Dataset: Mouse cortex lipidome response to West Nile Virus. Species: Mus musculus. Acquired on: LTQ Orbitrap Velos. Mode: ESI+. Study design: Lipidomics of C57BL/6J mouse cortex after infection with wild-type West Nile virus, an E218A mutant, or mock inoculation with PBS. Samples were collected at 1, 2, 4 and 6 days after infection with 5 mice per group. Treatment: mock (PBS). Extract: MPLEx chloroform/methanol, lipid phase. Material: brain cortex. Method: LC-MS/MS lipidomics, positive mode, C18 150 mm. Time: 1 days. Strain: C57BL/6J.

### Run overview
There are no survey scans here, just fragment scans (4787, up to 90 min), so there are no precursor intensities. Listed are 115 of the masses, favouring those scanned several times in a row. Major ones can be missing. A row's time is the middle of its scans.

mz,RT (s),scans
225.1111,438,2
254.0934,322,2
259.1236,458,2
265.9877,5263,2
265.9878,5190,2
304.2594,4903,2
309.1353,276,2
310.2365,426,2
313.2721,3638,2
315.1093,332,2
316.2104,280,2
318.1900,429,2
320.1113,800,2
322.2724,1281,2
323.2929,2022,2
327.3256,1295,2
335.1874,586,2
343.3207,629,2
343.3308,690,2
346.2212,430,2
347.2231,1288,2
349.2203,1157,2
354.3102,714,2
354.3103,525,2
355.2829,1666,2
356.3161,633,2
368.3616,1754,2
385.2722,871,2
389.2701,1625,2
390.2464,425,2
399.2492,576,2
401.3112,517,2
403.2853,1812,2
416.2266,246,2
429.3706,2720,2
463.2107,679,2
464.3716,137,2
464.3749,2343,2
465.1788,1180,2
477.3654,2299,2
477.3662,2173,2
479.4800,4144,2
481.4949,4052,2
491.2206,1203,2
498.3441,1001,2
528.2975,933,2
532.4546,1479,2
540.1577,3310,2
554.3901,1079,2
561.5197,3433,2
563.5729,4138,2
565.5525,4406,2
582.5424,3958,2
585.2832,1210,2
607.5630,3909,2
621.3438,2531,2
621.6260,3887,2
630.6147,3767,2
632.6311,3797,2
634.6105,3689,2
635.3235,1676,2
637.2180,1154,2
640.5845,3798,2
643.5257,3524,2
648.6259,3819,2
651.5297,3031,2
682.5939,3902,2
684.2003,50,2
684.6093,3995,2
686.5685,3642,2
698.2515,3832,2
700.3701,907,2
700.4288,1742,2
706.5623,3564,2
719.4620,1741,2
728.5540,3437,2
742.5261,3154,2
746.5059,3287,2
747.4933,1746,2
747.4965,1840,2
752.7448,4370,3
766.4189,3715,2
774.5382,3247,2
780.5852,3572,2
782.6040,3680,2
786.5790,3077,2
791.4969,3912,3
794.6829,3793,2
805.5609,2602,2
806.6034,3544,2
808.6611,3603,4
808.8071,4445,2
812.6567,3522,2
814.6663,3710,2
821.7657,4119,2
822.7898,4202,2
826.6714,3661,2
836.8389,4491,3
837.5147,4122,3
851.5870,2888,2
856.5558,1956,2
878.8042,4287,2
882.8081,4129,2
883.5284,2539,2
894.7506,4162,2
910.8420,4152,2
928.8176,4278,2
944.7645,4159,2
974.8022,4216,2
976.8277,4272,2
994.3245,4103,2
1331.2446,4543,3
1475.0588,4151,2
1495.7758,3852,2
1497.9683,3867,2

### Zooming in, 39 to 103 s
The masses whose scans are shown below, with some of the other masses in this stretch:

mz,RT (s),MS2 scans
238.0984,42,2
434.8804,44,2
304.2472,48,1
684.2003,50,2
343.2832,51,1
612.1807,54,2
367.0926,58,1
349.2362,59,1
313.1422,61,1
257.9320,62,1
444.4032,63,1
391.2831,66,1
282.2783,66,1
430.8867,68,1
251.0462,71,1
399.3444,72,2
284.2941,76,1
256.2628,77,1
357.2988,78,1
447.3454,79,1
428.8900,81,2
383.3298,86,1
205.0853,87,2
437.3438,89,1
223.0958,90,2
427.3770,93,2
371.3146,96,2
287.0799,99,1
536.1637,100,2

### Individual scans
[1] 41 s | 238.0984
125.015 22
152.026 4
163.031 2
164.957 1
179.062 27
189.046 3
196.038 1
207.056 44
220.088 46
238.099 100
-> [M+H]+ of Ketamine (C13H16ClNO); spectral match. CNC1(c2ccccc2Cl)CCCCC1=O.
Assigned peaks: 238.099 precursor; 220.088 C13H15ClN+; 207.056 C12H12ClO+; 189.046 C12H10Cl+; 179.062 C11H12Cl+; 163.031 C10H8Cl+; 152.026 C8H7ClN+; 125.015 C7H6Cl+ chlorobenzyl

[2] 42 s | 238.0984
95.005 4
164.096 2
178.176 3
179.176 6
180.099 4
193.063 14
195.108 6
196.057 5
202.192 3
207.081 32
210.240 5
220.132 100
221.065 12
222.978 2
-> Ion formula C13H17ClNO+; adduct and structure open. This scan alone may not settle the call. Some main peaks are unassigned, so the spectrum may be mixed.

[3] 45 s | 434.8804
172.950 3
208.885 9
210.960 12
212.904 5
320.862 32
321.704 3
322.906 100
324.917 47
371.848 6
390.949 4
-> Reads as inorganic or metal-containing ion. Estimated probability 0.65.

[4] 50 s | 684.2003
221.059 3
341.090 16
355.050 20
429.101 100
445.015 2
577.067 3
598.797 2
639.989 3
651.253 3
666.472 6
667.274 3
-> Reads as siloxane background ion. This scan alone may not settle the call. Estimated probability 0.93.

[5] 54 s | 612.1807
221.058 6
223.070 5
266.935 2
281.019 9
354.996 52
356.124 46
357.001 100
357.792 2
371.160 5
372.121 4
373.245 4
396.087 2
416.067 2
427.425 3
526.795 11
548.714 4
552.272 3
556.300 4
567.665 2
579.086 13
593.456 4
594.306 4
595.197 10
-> Reads as siloxane background ion. This scan alone may not settle the call. Estimated probability 0.93.

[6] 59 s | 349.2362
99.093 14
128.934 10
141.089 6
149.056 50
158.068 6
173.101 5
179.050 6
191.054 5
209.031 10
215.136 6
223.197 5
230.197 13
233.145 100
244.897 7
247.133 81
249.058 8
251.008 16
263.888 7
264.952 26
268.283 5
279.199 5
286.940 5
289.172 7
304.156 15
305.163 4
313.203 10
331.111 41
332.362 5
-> Ion formula probably C21H33O4+. Some main peaks are unassigned, so the spectrum may be mixed.

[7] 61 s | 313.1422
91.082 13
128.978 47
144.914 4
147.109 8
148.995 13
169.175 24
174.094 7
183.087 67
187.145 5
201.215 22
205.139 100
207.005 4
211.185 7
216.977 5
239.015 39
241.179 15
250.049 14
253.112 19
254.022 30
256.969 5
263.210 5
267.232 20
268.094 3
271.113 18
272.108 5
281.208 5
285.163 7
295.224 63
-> Ion formula probably C19H21O4+. This scan alone may not settle the call. Some main peaks are unassigned, so the spectrum may be mixed.

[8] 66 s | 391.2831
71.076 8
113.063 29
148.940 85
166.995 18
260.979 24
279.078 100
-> Ion formula probably C24H39O4+. This scan alone may not settle the call. Some main peaks are unassigned, so the spectrum may be mixed.

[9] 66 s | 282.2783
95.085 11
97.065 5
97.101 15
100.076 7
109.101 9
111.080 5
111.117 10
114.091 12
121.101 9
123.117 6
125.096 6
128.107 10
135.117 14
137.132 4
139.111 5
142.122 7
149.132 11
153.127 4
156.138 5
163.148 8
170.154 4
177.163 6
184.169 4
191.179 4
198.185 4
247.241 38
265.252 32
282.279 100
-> A weak lead: FA 18:1 amide, C18H35NO, [M+H]+. Estimated probability 0.53.
Assigned peaks: 282.279 precursor; 265.252 C18H33O+; 247.241 C18H31+; 198.185 C12H24NO+; 184.169 C11H22NO+; 170.154 C10H20NO+; 156.138 C9H18NO+; 153.127 C10H17O+; 149.132 C11H17+; 142.122 C8H16NO+; 139.111 C9H15O+; 137.132 C10H17+; 135.117 C10H15+; 128.107 C7H14NO+; 125.096 C8H13O+; 123.117 C9H15+; 121.101 C9H13+; 114.091 C6H12NO+; 111.117 C8H15+; 111.080 C7H11O+; 109.101 C8H13+; 100.076 C5H10NO+; 97.101 C7H13+; 97.065 C6H9O+; 95.085 C7H11+

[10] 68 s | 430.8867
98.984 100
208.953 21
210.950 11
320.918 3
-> Reads as inorganic or metal-containing ion. Estimated probability 0.80.

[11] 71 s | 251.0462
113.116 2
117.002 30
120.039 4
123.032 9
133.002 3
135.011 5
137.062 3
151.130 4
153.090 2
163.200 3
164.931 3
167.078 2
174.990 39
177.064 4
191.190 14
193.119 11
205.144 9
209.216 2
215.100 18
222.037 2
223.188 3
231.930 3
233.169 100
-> Reads as inorganic or metal-containing ion. This scan alone may not settle the call. Estimated probability 0.78.

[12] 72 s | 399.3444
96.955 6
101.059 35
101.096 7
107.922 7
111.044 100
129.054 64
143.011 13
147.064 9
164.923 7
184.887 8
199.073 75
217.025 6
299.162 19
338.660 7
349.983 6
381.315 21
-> Likely formula C24H46O4 ([M+H]+, ion C24H47O4+). Estimated probability 0.96. Likely class: Fatty Acyls.
Assigned peaks: 129.054 C6H9O3+; 111.044 C6H7O2+; 101.096 C6H13O+; 101.059 C5H9O2+
Chance of each structure for C24H46O4 [M+H]+: bis(7-methyloctyl) hexanedioate, CC(C)CCCCCCOC(=O)CCCCC(=O)OCCCCCCC(C)C (0.13); bis(3,5,5-trimethylhexyl) hexanedioate, CC(CCOC(=O)CCCCC(=O)OCCC(C)CC(C)(C)C)CC(C)(C)C (0.05); dinonyl hexanedioate, CCCCCCCCCOC(=O)CCCCC(=O)OCCCCCCCCC (0.04); not listed (0.78)

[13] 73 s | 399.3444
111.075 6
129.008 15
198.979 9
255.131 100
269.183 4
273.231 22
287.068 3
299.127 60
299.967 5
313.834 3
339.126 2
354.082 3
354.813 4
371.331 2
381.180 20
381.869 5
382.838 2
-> Ion formula C24H47O4+; adduct and structure open. This scan alone may not settle the call. Some main peaks are unassigned, so the spectrum may be mixed.

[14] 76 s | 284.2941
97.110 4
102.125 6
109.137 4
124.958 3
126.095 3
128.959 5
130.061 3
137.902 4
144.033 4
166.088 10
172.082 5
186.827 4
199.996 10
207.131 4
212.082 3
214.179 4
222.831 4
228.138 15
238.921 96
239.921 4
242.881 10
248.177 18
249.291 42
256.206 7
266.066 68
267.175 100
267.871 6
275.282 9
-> Ion formula probably C18H38NO+. Some main peaks are unassigned, so the spectrum may be mixed.

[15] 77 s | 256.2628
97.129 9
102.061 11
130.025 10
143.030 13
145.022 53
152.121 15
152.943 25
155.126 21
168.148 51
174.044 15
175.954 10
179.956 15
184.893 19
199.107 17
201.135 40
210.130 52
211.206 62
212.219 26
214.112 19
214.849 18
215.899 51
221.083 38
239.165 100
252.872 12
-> Ion formula probably C16H34NO+. This scan alone may not settle the call. Some main peaks are unassigned, so the spectrum may be mixed.

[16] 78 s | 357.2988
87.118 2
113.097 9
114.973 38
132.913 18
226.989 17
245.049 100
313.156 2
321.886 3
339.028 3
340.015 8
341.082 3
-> Ion formula C21H41O4+; adduct and structure open. This scan alone may not settle the call. Some main peaks are unassigned, so the spectrum may be mixed.

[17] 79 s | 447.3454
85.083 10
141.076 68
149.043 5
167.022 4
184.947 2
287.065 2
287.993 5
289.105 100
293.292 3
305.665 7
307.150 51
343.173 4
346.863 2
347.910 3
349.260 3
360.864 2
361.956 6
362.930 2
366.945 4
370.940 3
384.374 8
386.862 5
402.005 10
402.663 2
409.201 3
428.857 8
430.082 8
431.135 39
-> Ion formula probably C28H47O4+. This scan alone may not settle the call. Some main peaks are unassigned, so the spectrum may be mixed.

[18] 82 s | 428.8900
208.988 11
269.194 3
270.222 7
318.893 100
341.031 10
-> Reads as inorganic or metal-containing ion. This scan alone may not settle the call. Estimated probability 0.78.

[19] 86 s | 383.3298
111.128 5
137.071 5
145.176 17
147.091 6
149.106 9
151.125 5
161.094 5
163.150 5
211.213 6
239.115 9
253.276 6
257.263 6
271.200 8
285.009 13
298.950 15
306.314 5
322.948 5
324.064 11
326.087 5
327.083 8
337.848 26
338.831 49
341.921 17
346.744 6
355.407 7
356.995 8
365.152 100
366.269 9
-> Low-mass fragments fit 149.106 C9H13N2+, 147.091 C9H11N2+.

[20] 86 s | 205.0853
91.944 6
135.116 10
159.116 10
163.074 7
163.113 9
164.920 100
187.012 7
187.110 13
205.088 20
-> Reads as inorganic or metal-containing ion. This scan alone may not settle the call. Estimated probability 0.78.

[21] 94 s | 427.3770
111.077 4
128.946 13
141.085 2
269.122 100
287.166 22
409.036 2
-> Ion formula C26H51O4+; adduct and structure open. This scan alone may not settle the call. Some main peaks are unassigned, so the spectrum may be mixed.

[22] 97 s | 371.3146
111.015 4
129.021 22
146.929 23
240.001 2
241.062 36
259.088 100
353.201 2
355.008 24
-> Ion formula C22H43O4+; adduct and structure open. This scan alone may not settle the call. Some main peaks are unassigned, so the spectrum may be mixed.

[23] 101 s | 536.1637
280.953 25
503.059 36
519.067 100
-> Reads as siloxane background ion. This scan alone may not settle the call. Estimated probability 0.93.

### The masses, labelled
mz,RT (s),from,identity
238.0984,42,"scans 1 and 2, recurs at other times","putatively Ketamine, C13H16ClNO [M+H]+ (perhaps background, or a peak's tail)"
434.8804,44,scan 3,probably an inorganic or metal-containing ion
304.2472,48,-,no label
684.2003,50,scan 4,probably a siloxane background ion
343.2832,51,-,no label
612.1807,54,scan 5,probably a siloxane background ion
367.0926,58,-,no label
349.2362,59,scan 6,tentatively C21H33O4+ (the spectrum may be mixed)
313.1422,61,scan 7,tentatively C19H21O4+ (the spectrum may be mixed)
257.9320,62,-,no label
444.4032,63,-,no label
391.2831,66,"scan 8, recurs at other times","tentatively C24H39O4+ (the spectrum may be mixed) (perhaps background, or a peak's tail)"
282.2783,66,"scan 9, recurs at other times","tentatively FA 18:1 amide, C18H35NO [M+H]+, usually a lab contaminant (perhaps background, or a peak's tail)"
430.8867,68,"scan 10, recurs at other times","probably an inorganic or metal-containing ion (perhaps background, or a peak's tail)"
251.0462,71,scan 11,probably an inorganic or metal-containing ion
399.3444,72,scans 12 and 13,probably C24H46O4 [M+H]+
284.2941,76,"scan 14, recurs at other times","tentatively C18H38NO+ (the spectrum may be mixed) (perhaps background, or a peak's tail)"
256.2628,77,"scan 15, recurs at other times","tentatively C16H34NO+ (the spectrum may be mixed) (perhaps background, or a peak's tail)"
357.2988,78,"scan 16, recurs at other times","probably C21H41O4+ (the spectrum may be mixed) (perhaps background, or a peak's tail)"
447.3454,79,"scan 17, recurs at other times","tentatively C28H47O4+ (the spectrum may be mixed) (perhaps background, or a peak's tail)"
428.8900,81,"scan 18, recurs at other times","probably an inorganic or metal-containing ion (perhaps background, or a peak's tail)"
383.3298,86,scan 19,no label
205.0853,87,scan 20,probably an inorganic or metal-containing ion
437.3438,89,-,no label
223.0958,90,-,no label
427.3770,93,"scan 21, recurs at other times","probably C26H51O4+ (the spectrum may be mixed) (perhaps background, or a peak's tail)"
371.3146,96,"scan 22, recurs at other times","probably C22H43O4+ (the spectrum may be mixed) (perhaps background, or a peak's tail)"
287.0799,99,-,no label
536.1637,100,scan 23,probably a siloxane background ion